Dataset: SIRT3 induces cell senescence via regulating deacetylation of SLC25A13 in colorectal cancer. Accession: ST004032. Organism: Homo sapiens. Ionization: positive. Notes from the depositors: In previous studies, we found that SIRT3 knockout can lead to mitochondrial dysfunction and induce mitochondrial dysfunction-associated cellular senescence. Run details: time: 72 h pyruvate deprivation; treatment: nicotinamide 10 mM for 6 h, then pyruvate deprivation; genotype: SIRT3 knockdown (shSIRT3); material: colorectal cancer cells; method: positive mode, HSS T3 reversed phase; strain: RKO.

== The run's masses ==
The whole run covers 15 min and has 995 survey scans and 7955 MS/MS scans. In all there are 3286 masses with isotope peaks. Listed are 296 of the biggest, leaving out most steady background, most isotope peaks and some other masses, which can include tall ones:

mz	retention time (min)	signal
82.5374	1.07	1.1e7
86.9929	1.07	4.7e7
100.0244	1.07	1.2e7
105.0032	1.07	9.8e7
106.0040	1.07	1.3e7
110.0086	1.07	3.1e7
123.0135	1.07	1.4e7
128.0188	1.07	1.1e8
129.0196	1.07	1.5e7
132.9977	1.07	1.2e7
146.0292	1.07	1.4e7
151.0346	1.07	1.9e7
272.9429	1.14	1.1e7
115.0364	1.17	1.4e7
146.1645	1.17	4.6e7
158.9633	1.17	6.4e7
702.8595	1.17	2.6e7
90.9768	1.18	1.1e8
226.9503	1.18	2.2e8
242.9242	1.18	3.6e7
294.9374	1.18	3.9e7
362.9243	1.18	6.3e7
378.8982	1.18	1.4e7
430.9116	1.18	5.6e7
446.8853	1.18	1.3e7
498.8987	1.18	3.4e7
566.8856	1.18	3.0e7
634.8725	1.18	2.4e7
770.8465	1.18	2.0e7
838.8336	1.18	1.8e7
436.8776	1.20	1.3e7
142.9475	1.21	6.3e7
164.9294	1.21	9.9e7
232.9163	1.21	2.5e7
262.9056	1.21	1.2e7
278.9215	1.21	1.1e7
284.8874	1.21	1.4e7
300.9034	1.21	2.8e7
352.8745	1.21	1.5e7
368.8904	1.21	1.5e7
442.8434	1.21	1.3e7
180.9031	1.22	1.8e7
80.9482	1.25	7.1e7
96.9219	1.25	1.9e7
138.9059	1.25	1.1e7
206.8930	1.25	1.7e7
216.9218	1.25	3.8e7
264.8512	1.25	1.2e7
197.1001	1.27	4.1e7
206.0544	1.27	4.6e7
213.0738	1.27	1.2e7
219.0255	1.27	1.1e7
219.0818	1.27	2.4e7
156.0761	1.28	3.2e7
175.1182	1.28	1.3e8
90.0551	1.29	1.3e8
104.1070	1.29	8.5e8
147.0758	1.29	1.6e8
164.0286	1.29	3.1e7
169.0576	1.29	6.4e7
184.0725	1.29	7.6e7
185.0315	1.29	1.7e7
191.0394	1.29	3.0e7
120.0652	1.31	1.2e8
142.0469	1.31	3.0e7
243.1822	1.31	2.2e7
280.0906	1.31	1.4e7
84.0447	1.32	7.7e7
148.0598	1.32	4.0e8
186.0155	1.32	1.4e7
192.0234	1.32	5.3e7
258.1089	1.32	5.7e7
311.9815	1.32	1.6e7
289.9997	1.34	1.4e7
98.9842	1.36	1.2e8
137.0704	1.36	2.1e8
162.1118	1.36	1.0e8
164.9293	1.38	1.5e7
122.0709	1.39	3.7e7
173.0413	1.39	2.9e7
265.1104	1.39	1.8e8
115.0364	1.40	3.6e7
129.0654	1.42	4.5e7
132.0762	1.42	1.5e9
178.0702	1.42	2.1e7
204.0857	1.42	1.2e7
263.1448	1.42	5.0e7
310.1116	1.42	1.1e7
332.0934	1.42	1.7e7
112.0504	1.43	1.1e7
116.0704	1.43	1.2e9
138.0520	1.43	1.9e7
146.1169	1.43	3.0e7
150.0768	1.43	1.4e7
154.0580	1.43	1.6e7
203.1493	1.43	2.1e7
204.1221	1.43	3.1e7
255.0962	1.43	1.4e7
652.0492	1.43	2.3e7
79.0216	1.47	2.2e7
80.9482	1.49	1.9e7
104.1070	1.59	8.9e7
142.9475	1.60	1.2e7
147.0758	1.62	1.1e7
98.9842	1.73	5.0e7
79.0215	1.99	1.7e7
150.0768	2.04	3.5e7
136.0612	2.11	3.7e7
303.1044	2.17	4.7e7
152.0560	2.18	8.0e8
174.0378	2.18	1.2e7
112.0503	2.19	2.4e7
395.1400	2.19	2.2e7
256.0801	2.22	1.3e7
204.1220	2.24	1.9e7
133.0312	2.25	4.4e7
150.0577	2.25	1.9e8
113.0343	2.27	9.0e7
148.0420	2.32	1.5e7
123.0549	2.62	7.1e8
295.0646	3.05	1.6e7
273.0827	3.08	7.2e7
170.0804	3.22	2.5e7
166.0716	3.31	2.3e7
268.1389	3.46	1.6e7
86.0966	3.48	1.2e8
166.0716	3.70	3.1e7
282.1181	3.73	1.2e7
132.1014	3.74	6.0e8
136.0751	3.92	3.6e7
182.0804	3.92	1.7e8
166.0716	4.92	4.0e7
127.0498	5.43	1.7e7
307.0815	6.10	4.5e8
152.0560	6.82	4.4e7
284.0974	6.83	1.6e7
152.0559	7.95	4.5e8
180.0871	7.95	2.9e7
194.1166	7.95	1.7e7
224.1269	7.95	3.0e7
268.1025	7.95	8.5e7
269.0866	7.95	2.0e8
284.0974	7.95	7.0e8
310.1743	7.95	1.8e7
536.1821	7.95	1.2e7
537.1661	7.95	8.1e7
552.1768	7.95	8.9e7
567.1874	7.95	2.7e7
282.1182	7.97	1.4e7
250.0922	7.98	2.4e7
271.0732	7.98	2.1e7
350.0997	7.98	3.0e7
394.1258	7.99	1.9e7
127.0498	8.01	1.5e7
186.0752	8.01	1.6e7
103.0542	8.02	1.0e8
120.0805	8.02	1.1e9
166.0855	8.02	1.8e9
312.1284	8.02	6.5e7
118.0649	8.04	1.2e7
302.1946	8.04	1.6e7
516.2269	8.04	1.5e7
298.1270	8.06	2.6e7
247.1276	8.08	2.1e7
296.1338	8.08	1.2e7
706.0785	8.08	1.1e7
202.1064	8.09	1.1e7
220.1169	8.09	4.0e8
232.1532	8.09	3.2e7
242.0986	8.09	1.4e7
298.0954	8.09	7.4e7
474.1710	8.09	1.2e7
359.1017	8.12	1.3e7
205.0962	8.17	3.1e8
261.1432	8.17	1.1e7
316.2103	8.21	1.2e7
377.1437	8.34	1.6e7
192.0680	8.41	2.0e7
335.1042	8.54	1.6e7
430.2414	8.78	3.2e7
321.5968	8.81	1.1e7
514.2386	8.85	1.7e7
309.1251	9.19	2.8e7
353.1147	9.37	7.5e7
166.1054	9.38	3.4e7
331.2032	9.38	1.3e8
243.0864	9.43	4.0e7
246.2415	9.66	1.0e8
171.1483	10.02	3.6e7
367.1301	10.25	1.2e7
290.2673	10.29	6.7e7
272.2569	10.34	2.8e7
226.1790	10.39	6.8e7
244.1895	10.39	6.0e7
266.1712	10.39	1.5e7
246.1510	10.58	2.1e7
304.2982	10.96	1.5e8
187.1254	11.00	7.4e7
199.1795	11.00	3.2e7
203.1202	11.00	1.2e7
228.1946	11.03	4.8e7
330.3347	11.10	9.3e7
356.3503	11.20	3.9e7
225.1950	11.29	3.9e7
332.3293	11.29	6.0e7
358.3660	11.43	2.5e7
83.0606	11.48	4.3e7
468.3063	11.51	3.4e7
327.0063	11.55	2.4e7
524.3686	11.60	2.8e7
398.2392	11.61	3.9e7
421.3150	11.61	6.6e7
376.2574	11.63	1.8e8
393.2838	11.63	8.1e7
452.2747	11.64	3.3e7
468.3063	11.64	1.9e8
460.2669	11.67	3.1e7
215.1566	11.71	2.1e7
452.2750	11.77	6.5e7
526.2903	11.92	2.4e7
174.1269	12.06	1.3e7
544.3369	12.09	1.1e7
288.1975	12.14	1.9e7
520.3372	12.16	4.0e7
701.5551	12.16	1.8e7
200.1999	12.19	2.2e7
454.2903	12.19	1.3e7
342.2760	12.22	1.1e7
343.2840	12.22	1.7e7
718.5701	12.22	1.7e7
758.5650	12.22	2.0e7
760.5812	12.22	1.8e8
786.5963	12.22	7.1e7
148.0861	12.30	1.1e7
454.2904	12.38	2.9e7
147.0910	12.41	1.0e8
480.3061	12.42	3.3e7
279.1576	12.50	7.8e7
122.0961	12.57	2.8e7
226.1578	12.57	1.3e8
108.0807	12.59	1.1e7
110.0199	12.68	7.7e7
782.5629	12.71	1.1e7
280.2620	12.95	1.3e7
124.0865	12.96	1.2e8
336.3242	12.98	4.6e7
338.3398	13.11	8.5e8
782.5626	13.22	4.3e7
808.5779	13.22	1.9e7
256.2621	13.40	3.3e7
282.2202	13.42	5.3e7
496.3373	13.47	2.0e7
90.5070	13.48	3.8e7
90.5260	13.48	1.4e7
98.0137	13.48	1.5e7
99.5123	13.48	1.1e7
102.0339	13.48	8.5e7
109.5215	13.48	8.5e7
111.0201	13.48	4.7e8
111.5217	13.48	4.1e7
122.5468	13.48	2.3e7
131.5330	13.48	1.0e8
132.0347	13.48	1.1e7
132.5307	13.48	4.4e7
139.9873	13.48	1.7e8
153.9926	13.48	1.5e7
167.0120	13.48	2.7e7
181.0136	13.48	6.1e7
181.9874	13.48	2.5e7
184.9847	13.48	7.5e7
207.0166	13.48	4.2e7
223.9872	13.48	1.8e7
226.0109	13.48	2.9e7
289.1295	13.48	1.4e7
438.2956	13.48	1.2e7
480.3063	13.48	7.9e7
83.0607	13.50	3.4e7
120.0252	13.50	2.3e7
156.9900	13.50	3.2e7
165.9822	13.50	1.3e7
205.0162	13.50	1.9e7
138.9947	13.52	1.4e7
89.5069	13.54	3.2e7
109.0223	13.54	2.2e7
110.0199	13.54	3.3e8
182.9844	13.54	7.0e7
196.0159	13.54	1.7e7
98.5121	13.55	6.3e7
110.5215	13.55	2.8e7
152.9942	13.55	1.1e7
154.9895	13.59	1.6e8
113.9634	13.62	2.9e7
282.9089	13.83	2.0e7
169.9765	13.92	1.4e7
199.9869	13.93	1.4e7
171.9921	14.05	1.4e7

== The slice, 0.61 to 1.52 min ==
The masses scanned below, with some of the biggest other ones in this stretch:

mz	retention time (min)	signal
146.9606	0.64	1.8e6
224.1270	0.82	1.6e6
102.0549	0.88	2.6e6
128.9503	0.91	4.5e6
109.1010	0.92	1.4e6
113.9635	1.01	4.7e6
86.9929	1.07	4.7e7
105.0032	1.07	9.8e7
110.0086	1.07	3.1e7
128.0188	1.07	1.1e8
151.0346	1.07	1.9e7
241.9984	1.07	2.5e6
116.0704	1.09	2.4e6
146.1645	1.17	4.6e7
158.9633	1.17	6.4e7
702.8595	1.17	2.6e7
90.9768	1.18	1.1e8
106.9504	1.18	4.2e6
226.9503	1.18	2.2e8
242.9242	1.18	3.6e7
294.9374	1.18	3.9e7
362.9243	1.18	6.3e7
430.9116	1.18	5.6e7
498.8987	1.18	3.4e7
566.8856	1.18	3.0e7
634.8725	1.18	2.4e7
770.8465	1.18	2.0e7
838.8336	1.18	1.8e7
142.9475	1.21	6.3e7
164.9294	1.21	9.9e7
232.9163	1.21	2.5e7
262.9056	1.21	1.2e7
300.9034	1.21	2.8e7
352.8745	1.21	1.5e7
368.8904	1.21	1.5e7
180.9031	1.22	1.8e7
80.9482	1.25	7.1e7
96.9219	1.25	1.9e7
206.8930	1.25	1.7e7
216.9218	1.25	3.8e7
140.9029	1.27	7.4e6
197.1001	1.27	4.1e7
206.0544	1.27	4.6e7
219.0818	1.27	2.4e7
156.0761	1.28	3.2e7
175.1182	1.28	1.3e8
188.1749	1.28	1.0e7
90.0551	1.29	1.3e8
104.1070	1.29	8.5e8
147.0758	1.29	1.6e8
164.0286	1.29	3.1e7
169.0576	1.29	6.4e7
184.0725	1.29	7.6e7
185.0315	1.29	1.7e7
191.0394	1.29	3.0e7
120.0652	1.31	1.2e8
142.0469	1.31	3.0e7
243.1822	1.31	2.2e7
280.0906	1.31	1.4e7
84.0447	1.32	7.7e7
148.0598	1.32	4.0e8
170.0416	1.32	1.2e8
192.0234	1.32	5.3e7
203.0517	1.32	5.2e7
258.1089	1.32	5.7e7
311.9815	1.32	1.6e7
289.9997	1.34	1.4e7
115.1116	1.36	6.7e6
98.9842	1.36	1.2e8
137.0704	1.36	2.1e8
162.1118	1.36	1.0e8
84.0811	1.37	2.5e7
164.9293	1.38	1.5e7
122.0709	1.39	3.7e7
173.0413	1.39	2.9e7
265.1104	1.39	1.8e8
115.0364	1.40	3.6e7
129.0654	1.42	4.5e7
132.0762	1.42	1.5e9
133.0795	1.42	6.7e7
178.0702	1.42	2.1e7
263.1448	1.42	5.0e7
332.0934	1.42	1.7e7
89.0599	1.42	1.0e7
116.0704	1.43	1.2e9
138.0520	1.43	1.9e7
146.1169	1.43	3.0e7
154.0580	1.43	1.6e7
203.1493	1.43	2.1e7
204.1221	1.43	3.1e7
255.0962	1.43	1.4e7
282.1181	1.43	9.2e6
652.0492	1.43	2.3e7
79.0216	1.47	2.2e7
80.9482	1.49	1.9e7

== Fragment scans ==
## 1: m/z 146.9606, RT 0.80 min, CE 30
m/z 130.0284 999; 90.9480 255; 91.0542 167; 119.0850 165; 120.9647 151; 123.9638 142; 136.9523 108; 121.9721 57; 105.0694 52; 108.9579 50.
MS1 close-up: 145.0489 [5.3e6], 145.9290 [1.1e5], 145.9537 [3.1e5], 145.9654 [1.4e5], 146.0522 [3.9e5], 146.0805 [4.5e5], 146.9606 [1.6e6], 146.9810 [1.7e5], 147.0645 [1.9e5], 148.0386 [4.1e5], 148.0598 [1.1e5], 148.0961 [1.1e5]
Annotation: Not annotated.

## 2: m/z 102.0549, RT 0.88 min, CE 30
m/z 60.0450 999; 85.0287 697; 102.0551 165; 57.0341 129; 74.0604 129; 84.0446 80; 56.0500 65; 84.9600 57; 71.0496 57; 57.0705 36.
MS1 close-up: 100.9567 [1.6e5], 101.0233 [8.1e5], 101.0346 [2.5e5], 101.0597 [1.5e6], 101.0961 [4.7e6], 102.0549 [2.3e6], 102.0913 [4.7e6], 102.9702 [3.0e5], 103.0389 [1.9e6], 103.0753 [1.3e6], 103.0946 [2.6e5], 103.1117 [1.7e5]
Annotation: Assigned ions: 85.0287 C4H5O2+, 60.0450 C2H6NO+. Composition C4H8NO2+; not identified further. Estimated probability 0.99.

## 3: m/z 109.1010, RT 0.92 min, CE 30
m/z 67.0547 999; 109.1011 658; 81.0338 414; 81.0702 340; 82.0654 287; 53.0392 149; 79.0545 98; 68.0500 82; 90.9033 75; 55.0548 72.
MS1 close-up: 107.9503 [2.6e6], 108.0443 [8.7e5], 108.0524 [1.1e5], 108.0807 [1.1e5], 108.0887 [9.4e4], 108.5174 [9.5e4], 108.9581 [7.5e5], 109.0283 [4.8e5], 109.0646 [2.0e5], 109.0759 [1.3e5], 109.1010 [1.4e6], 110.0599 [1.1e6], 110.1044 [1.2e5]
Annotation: Peaks explained: 81.0702 C6H9+, 79.0545 C6H7+, 67.0547 C5H7+, 55.0548 C4H7+, 53.0392 C4H5+. Composition C8H13+; not identified further. Estimated probability 1.00.

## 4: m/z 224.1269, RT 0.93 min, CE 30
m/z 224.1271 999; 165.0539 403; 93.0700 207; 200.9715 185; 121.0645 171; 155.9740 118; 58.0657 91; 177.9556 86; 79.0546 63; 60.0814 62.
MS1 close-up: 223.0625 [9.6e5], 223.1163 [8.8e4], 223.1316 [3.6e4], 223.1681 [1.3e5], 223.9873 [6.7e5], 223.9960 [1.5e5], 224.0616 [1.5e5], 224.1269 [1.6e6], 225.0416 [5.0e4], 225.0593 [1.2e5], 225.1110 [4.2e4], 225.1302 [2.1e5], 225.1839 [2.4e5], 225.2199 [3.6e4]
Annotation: Fragments: 165.0539 C9H9O3+, 121.0645 C8H9O+, 93.0700 C7H9+, 58.0657 C3H8N+. Composition C12H18NO3+; not identified further. Estimated probability 1.00.

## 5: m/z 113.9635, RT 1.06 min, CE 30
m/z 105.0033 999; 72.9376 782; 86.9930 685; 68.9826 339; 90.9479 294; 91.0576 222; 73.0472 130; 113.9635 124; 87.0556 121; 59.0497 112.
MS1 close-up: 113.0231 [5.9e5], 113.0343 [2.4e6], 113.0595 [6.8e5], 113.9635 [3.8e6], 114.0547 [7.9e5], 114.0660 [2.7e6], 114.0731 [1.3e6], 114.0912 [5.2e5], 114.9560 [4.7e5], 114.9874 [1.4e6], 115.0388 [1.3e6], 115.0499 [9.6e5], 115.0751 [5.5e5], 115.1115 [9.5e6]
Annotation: No confident match or formula. The spectrum may be mixed.

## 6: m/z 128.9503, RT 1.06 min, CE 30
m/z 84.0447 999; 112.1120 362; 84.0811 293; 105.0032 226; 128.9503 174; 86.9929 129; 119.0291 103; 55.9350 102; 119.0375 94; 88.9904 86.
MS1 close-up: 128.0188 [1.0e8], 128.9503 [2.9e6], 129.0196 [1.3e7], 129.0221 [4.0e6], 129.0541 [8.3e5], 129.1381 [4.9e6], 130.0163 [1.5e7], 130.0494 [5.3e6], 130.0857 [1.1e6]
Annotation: Unassigned. The spectrum may be mixed.

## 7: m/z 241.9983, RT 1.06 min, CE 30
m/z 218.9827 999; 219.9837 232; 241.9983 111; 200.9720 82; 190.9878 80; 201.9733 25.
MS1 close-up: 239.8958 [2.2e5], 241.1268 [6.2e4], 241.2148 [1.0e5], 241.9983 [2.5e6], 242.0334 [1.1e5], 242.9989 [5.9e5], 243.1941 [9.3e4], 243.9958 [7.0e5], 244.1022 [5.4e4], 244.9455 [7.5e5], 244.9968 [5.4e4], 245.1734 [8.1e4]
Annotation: Reads as inorganic or metal-containing ion. Estimated probability 0.80.

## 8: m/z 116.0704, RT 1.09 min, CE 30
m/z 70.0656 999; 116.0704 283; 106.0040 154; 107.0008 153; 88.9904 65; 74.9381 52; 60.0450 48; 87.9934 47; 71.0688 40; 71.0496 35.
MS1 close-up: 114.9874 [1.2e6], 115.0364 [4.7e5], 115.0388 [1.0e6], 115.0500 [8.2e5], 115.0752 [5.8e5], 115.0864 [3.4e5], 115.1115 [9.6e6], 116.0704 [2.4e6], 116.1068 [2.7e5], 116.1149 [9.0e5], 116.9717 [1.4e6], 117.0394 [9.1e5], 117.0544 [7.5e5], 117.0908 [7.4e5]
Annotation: Assigned product ions: 70.0656 C4H8N+, 60.0450 C2H6NO+. C5H10NO2+; most likely C5H9NO2 as [M+H]+. No structure assigned. Estimated probability 0.94.
Ranked candidates for C5H9NO2 [M+H]+: Proline, O=C(O)C1CCCN1 0.26; 2-(prop-1-enylamino)acetic acid, CC=CNCC(=O)O 0.05; 2-aminopent-3-enoic acid, CC=CC(N)C(=O)O 0.04; pyrrolidin-2-yl formate, O=COC1CCCN1 0.03; none of these 0.62

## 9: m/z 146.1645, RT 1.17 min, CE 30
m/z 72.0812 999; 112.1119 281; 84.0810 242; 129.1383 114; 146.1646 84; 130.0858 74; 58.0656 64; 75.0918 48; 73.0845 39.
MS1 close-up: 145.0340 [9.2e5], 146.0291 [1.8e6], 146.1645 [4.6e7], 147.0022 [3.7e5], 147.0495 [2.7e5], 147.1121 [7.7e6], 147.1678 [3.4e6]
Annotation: Peaks explained: 129.1383 C7H17N2+, 72.0812 C4H10N+. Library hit: spermidine; C7H19N3; [M+H]+; NCCCCNCCCN. Belongs to Organic nitrogen compounds > Organonitrogen compounds.

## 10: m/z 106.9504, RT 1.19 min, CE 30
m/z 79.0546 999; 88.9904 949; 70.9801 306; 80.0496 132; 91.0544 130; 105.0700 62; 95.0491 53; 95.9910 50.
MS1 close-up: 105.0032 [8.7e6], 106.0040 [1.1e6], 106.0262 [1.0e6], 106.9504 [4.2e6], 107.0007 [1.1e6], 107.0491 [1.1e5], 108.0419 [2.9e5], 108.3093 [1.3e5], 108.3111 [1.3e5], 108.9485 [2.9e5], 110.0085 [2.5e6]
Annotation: Unknown.

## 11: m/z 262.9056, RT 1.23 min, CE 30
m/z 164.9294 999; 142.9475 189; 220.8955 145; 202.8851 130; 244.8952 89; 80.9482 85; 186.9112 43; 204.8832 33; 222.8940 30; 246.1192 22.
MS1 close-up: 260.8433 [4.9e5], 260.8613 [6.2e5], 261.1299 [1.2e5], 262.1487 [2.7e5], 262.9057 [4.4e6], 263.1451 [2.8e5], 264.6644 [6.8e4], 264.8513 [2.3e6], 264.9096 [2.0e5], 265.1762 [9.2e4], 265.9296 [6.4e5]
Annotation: Reads as inorganic or metal-containing ion. Estimated probability 0.80.

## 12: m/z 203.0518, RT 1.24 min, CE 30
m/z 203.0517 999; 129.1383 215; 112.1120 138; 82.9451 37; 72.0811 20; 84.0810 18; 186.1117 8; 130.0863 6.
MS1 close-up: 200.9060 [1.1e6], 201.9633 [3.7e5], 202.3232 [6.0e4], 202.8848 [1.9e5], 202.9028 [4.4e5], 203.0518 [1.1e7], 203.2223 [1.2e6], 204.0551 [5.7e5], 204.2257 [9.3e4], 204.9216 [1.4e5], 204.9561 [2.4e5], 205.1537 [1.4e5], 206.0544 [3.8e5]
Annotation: No annotation.

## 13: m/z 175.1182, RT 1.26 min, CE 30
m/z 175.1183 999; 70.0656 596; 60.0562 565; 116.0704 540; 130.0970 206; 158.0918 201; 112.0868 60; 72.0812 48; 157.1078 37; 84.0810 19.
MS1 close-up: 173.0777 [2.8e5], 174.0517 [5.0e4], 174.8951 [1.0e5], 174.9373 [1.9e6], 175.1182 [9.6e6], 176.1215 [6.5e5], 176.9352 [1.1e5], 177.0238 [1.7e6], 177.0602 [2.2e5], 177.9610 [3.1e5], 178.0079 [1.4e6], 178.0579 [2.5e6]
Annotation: The precursor loses H3N (ammonia) to 158.0918. Neutral formula C6H14N4O2 ([M+H]+); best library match Arginine, SMILES N=C(N)NCCCC(N)C(=O)O.

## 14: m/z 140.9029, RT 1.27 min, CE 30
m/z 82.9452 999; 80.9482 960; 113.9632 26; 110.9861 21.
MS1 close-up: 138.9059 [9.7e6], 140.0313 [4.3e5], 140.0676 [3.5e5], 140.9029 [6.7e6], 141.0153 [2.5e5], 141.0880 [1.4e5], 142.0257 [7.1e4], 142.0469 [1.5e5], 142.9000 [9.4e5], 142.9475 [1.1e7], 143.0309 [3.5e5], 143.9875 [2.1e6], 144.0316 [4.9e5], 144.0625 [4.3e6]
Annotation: Ion formula probably CHCl3Na+. Estimated probability 0.51.
Ranked candidates for CHCl3 [M+Na]+: Chloroform, ClC(Cl)Cl 0.39; none of these 0.61

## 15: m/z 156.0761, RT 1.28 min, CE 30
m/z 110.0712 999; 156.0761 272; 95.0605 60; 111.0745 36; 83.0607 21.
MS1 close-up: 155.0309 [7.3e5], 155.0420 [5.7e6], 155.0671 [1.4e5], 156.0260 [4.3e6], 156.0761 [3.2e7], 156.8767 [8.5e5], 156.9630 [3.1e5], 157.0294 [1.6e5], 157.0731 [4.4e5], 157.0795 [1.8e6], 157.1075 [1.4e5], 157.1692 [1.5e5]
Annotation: Fragments: 110.0712 C5H8N3+, 95.0605 C5H7N2+. [M+H]+ of C6H9N3O2: histidine, NC(Cc1c[nH]cn1)C(=O)O. Estimated probability 0.91. Likely class: Carboxylic acids and derivatives.
Ranked candidates for C6H9N3O2 [M+H]+: histidine, NC(Cc1c[nH]cn1)C(=O)O 0.91; none of these 0.09

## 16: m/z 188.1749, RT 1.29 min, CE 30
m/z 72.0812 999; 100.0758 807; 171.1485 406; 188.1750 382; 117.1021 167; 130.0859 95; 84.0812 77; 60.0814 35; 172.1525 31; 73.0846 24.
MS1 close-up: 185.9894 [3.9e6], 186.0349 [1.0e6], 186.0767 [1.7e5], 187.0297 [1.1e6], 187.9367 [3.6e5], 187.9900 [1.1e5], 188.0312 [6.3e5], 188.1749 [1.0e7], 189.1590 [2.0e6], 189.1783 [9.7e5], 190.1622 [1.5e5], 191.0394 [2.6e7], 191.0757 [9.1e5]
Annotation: The precursor loses H3N (ammonia) to 171.1485. Level 2: N1-Acetylspermidine | C9H21N3O | [M+H]+ | CC(=O)NCCCNCCCCN

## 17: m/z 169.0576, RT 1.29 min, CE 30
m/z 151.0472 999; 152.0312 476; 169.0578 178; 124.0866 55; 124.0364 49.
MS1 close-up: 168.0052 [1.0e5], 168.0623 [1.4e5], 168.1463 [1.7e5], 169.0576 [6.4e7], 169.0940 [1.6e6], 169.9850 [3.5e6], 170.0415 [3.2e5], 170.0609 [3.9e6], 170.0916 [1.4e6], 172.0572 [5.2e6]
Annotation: Fragment formulas: 152.0312 C5H7NNaO3+, 151.0472 C5H8N2NaO2+, 124.0364 C4H7NNaO2+. [M+Na]+ of C5H10N2O3: Glutamine, NC(=O)CCC(N)C(=O)O. Estimated probability 0.94.
Ranked candidates for C5H10N2O3 [M+Na]+: Glutamine, NC(=O)CCC(N)C(=O)O 0.94; none of these 0.06

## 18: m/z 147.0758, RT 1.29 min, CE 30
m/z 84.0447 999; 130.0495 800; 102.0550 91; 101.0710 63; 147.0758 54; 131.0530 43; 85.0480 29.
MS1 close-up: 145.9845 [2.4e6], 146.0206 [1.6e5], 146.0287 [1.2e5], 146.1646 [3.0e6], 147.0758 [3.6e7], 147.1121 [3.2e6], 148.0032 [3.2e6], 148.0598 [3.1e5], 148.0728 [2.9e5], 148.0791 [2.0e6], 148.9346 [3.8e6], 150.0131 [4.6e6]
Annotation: Appears at about the same time as scan 17, and the two masses fit one molecule, C5H10N2O3, as [M+Na]+ there and [M+H]+ here. Losses: H3N (ammonia) to 130.0495. C5H10N2O3, seen as [M+H]+. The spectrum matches Glutamine, N=C(O)CCC(N)C(=O)O (MSI level 2).

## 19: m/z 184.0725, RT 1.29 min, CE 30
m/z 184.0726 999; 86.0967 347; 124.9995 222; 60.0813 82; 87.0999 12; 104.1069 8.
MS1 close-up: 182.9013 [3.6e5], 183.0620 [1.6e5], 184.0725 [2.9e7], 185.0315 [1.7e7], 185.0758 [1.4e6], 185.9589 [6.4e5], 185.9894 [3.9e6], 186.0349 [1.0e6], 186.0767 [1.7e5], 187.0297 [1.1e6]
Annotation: C5H15NO4P, seen as [M]+. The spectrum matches Phosphocholine, O=P(O)(O)OCC[N+](C)(C)C (MSI level 2). Belongs to Organic nitrogen compounds > Organonitrogen compounds.

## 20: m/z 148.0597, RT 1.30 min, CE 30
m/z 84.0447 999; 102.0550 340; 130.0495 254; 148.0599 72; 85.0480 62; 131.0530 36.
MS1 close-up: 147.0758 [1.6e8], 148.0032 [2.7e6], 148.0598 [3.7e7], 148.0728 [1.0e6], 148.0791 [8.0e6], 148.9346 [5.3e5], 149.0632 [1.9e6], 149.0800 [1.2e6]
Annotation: Losses: H2O (water) to 130.0495, CH2O2 (formic acid (or H2O + CO)) to 102.0550. [M+H]+, C5H9NO4, C(N)(CCC(=O)O)C(=O)O, glutamic acid [level 2]

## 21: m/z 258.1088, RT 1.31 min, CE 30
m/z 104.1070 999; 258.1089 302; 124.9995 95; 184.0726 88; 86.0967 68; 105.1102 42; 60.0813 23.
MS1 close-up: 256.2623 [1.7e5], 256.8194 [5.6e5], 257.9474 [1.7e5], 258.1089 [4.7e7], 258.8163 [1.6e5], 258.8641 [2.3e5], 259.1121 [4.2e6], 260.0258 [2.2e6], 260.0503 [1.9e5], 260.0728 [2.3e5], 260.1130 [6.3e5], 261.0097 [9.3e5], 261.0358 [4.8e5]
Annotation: Characteristic ions: 104.1070 choline. [M+H]+, C8H20NO6P, C[N+](C)(C)CCOP(=O)([O-])OCC(O)CO, Glycero-3-phosphocholine [level 2]. Class: Lipids and lipid-like molecules / Glycerophospholipids.

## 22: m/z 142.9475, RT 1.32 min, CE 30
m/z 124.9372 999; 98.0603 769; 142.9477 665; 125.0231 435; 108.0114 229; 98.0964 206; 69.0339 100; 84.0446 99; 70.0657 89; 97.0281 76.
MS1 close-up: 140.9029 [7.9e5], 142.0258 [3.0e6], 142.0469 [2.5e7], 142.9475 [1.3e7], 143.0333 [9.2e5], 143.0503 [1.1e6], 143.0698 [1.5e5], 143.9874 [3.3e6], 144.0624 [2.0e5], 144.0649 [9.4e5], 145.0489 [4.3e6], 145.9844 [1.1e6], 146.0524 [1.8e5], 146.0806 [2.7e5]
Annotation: Precursor loses H2O to 124.9372.

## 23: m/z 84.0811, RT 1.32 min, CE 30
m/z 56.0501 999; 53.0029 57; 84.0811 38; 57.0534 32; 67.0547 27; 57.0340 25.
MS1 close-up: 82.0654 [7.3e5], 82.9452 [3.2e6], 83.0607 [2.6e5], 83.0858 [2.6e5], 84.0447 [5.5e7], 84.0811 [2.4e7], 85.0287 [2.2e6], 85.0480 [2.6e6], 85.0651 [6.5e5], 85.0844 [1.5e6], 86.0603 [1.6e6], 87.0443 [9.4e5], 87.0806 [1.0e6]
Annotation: Composition C5H10N+; not identified further. Estimated probability 0.91.
Ranked candidates for C5H9N [M+H]+: Pentanenitrile, CCCCC#N 0.31; 2-methyl-3-methylideneazetidine, C=C1CNC1C 0.04; none of these 0.65

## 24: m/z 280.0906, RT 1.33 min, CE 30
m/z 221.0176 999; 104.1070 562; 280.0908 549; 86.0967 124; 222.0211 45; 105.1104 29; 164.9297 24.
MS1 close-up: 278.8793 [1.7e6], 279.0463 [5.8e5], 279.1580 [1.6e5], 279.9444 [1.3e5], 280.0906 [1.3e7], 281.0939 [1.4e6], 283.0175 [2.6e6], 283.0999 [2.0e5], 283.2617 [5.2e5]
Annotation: Comes out with scan 21, and together they fit one molecule, C8H20NO6P, as [M+H]+ there and [M+Na]+ here. Assigned ions: 221.0176 C5H11NaO6P+, 104.1070 C5H14NO+, 86.0967 C5H12N+. [M+Na]+ of C8H20NO6P: Glycero-3-phosphocholine, C[N+](C)(C)CCOP(=O)([O-])OCC(O)CO. Estimated probability 0.98. Likely class: Glycerophospholipids.
Ranked candidates for C8H20NO6P [M+Na]+: Glycero-3-phosphocholine, C[N+](C)(C)CCOP(=O)([O-])OCC(O)CO 0.98; none of these 0.02

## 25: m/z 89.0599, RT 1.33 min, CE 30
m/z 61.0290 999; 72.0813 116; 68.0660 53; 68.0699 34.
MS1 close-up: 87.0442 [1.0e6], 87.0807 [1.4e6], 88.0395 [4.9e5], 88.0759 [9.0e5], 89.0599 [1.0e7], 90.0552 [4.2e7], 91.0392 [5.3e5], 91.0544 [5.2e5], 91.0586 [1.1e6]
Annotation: C4H9O2+; most likely C4H8O2 as [M+H]+. No structure assigned. Estimated probability 0.74.
Ranked candidates for C4H8O2 [M+H]+: Ethyl acetate, CCOC(C)=O 0.41; 2-methoxy-3-methyloxirane, COC1OC1C 0.05; 2-methyloxetan-2-ol, CC1(O)CCO1 0.04; none of these 0.50

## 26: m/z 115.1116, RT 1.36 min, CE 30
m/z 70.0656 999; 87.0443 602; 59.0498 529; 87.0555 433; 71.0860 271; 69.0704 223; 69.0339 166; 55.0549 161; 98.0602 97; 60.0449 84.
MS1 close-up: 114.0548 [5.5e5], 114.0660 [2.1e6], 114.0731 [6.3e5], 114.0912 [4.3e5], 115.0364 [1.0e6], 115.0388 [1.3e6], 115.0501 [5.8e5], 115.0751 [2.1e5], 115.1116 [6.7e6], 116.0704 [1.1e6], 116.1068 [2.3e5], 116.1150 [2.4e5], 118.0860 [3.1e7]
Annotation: Precursor loses C2H6O to 69.0704, C4H8 to 59.0498. Low-mass fragments fit 71.0860 C5H11+, 70.0656 C4H8N+. Commonly read as 70.0656 (proline immonium), though other structures fit.

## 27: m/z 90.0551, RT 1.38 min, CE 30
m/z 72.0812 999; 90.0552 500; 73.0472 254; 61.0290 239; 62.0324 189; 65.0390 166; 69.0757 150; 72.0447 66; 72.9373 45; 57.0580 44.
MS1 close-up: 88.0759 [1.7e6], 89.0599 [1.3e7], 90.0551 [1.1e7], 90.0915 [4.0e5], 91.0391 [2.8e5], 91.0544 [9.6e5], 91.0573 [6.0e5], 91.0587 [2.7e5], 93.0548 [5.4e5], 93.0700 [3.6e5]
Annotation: Fragments: 72.0447 C3H6NO+, 61.0290 C2H5O2+. Ion formula probably C3H8NO2+. Much of the strong signal is not assigned to this ion.

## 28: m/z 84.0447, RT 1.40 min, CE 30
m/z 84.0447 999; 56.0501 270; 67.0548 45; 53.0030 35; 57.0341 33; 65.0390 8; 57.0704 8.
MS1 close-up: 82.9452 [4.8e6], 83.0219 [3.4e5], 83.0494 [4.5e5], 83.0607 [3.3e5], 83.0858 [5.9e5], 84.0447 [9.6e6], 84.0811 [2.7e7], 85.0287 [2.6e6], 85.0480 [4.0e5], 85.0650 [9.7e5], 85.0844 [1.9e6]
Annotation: Appears at about the same time as scan 20, whose fragments include this mass, so it may be a piece broken off in the ion source. Going by this scan only: Assigned product ions: 56.0501 C3H6N+, 53.0030 C3HO+. C4H6NO+; most likely C4H5NO as [M+H]+. No structure assigned. Estimated probability 0.75. The spectrum may be mixed.

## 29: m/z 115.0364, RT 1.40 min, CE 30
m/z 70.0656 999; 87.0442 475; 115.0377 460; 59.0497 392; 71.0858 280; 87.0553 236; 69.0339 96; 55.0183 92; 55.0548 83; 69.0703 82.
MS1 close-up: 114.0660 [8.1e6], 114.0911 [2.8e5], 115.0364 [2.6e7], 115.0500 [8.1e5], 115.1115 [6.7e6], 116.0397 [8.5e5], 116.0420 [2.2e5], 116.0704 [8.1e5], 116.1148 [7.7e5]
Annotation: Not annotated.

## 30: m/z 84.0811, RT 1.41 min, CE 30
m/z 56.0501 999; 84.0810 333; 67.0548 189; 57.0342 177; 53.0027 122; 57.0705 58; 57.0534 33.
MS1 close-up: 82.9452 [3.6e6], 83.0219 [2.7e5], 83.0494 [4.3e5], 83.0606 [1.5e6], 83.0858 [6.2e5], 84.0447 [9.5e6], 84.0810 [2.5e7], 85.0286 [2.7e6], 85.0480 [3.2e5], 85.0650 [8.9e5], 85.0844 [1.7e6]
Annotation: Peaks explained: 67.0548 C5H7+, 57.0705 C4H9+, 56.0501 C3H6N+. C5H10N+; most likely C5H9N as [M+H]+. No structure assigned. Estimated probability 0.72.
Ranked candidates for C5H9N [M+H]+: Pentanenitrile, CCCCC#N 0.31; 2-methyl-3-methylideneazetidine, C=C1CNC1C 0.04; none of these 0.65

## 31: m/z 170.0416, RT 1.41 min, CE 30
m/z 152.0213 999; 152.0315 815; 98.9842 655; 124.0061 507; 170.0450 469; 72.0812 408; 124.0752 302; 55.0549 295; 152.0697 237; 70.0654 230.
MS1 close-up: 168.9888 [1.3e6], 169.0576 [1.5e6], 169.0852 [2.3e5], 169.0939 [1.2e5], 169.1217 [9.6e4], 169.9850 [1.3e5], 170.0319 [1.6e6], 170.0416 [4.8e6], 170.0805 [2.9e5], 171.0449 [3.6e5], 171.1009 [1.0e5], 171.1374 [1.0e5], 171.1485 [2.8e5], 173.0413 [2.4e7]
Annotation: Comes out with scan 20, and together they fit one molecule, C5H9NO4, as [M+H]+ there and [M+Na]+ here. So this ion is probably C5H9NNaO4+.

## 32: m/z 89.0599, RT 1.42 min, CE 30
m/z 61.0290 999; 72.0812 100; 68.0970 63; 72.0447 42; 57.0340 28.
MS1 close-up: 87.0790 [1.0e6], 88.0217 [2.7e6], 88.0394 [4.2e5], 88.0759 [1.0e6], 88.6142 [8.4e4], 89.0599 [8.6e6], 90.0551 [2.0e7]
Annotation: C4H9O2+; most likely C4H8O2 as [M+H]+. No structure assigned. Estimated probability 0.75.
Ranked candidates for C4H8O2 [M+H]+: Ethyl acetate, CCOC(C)=O 0.41; 2-methoxy-3-methyloxirane, COC1OC1C 0.05; 2-methyloxetan-2-ol, CC1(O)CCO1 0.04; none of these 0.50

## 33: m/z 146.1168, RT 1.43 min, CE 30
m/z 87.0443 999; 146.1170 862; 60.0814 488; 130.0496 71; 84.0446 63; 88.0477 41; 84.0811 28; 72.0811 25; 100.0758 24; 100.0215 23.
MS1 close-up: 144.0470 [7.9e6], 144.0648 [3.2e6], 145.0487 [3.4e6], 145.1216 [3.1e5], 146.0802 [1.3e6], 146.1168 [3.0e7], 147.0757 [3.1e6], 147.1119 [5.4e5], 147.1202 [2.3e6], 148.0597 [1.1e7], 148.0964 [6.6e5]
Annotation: Assigned ions: 87.0443 C4H7O2+, 60.0814 C3H10N+. Composition C7H16NO2+; not identified further. Estimated probability 1.00.

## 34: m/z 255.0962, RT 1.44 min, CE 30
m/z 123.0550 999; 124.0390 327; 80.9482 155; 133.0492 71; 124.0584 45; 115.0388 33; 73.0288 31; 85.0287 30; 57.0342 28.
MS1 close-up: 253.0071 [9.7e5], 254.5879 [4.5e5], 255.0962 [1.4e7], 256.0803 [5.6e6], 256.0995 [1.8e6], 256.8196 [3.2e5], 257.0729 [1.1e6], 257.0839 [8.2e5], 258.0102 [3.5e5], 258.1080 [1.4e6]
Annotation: The precursor loses C5H8O4 (an anhydropentose) to 123.0550. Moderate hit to Nicotinamide riboside, NC(=O)c1ccc[n+](C2OC(CO)C(O)C2O)c1; C11H15N2O5 as [M]+. The formula is firmer than the structure. Compound class: Organic oxygen compounds / Organooxygen compounds.

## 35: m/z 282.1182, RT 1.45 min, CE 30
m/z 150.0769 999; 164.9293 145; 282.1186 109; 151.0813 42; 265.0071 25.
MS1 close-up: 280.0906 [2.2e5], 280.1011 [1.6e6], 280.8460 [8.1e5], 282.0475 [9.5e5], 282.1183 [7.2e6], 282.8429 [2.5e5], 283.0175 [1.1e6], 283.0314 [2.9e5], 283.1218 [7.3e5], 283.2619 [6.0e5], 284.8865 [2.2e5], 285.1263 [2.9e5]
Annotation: Composition C11H16N5O4+; not identified further. Estimated probability 0.98. Likely class: Purine nucleosides.

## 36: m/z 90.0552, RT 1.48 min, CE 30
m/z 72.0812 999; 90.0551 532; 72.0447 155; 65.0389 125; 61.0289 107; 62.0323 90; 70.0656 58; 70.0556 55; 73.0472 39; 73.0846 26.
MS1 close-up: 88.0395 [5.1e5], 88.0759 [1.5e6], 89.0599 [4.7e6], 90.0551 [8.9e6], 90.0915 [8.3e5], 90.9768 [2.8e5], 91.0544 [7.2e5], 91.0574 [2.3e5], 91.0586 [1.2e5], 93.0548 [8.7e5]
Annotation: Fragment formulas: 72.0447 C3H6NO+, 61.0289 C2H5O2+. C3H8NO2+; most likely C3H7NO2 as [M+H]+. No structure assigned.

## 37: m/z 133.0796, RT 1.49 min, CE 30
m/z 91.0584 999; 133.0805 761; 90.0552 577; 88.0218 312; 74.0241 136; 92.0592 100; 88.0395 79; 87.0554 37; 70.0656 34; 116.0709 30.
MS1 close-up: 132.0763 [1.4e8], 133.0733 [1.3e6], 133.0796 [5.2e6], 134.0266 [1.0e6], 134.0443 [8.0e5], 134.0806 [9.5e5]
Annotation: Composition C4H10N3O2+; not identified further. What was isolated is the M+1 isotope of that ion.

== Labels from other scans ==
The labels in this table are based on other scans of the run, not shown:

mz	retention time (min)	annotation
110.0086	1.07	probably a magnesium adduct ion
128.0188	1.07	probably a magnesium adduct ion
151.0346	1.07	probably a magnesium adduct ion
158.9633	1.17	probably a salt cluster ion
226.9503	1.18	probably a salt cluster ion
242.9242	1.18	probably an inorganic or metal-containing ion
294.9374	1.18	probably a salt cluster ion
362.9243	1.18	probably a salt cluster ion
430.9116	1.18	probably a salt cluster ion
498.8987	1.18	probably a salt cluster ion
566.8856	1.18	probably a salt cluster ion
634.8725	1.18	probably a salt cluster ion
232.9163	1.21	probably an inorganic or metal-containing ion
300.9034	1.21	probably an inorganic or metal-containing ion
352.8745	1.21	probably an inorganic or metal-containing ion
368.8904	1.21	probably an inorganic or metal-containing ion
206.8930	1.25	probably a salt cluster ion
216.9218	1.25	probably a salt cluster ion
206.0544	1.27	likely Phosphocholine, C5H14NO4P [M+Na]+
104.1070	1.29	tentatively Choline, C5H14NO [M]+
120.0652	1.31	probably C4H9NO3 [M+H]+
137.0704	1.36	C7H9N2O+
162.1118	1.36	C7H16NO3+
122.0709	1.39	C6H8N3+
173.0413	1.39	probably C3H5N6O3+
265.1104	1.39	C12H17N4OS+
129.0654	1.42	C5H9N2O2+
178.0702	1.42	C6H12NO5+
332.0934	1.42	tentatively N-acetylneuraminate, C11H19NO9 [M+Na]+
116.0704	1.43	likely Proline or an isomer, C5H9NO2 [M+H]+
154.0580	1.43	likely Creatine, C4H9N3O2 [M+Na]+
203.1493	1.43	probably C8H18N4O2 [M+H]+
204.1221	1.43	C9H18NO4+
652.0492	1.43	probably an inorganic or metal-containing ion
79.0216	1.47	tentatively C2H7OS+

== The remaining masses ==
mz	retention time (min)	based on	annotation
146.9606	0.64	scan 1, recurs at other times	unassigned (perhaps background, or a peak's tail)
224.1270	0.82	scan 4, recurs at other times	C12H18NO3+ (perhaps background, or a peak's tail)
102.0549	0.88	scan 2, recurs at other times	C4H8NO2+ (perhaps background, or a peak's tail)
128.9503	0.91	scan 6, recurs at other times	unassigned (perhaps background, or a peak's tail)
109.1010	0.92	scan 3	C8H13+
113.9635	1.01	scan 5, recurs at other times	unassigned (perhaps background, or a peak's tail)
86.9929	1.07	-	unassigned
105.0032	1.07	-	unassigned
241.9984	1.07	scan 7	probably an inorganic or metal-containing ion
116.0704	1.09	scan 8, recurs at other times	probably C5H9NO2 [M+H]+ (perhaps background, or a peak's tail)
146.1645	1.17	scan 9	putatively spermidine, C7H19N3 [M+H]+
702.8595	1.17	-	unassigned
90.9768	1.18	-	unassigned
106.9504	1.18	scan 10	unassigned
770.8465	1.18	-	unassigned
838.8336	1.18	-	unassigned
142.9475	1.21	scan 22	unassigned
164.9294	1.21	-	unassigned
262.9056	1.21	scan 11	probably an inorganic or metal-containing ion
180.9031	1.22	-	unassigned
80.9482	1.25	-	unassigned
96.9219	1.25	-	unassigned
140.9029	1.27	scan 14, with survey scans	probably an isotope peak of 138.9059, and not the ion that its scan alone suggests
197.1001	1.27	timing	probably [M+Na]+ of the molecule that gives 175.1182 (putatively Arginine)
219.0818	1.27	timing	probably [M+2Na-H]+ of the molecule that gives 175.1182 (putatively Arginine)
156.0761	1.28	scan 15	histidine, C6H9N3O2 [M+H]+
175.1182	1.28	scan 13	putatively Arginine, C6H14N4O2 [M+H]+
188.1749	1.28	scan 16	putatively N1-Acetylspermidine, C9H21N3O [M+H]+
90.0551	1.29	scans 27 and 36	probably C3H7NO2 [M+H]+
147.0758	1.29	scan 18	putatively Glutamine, C5H10N2O3 [M+H]+
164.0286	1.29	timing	probably [M+2Na-H]+ of the molecule that gives 120.0652 (C4H9NO3)
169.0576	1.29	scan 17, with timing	probably [M+Na]+ of the molecule that gives 147.0758 (putatively Glutamine)
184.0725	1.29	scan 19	putatively Phosphocholine, C5H15NO4P [M]+
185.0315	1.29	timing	probably [M+K]+ of the molecule that gives 147.0758 (putatively Glutamine)
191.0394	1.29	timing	probably [M+2Na-H]+ of the molecule that gives 147.0758 (putatively Glutamine)
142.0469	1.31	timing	probably [M+Na]+ of the molecule that gives 120.0652 (C4H9NO3)
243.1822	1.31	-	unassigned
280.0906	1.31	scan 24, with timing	probably [M+Na]+ of the molecule that gives 258.1089 (putatively Glycero-3-phosphocholine)
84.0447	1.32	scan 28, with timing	C4H6NO+, probably an in-source fragment of the molecule that gives 148.0598 (putatively glutamic acid)
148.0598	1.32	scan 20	putatively glutamic acid, C5H9NO4 [M+H]+
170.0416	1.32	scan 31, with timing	probably [M+Na]+ of the molecule that gives 148.0598 (putatively glutamic acid)
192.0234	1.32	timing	probably [M+2Na-H]+ of the molecule that gives 148.0598 (putatively glutamic acid)
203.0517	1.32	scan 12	unassigned
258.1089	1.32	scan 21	putatively Glycero-3-phosphocholine, C8H20NO6P [M+H]+
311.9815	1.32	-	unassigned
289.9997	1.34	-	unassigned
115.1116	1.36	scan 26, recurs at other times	unassigned (perhaps background, or a peak's tail)
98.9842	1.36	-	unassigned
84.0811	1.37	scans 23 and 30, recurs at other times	probably C5H9N [M+H]+ (perhaps background, or a peak's tail)
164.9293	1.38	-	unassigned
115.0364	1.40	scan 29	unassigned
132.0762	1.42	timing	probably [M+H]+ of the molecule that gives 154.0580 (likely Creatine)
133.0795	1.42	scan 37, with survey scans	probably an isotope peak of 132.0762
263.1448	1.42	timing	probably [2M+H]+ of the molecule that gives 154.0580 (likely Creatine)
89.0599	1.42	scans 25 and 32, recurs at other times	probably C4H8O2 [M+H]+ (perhaps background, or a peak's tail)
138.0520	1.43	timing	probably [M+Na]+ of the molecule that gives 116.0704 (likely Proline or an isomer)
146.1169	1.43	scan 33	C7H16NO2+
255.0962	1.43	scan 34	tentatively Nicotinamide riboside or an isomer, C11H15N2O5 [M]+
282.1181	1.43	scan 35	C11H16N5O4+
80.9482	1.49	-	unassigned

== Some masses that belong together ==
- At 1.28 min, 3 masses probably come from one molecule, putatively Arginine (C6H14N4O2): 175.1182 [M+H]+, 197.1001 [M+Na]+ and 219.0818 [M+2Na-H]+.
- At 1.29 min, 4 masses probably come from one molecule, putatively Glutamine (C5H10N2O3): 147.0758 [M+H]+, 169.0576 [M+Na]+, 185.0315 [M+K]+ and 191.0394 [M+2Na-H]+.
- At 1.31 min, 3 masses probably come from one molecule, C4H9NO3: 120.0652 [M+H]+, 142.0469 [M+Na]+ and 164.0286 [M+2Na-H]+.
- At 1.32 min, 4 masses probably come from one molecule, putatively glutamic acid (C5H9NO4): 148.0598 [M+H]+, 170.0416 [M+Na]+, 192.0234 [M+2Na-H]+ and 84.0447 fragment.
- At 1.32 min, 2 masses probably come from one molecule, putatively Glycero-3-phosphocholine (C8H20NO6P): 258.1089 [M+H]+ and 280.0906 [M+Na]+.
- At 1.43 min, 2 masses probably come from one molecule, likely Proline or an isomer (C5H9NO2): 116.0704 [M+H]+ and 138.0520 [M+Na]+.
- At 1.43 min, 3 masses probably come from one molecule, likely Creatine (C4H9N3O2): 154.0580 [M+Na]+, 132.0762 [M+H]+ and 263.1448 [2M+H]+.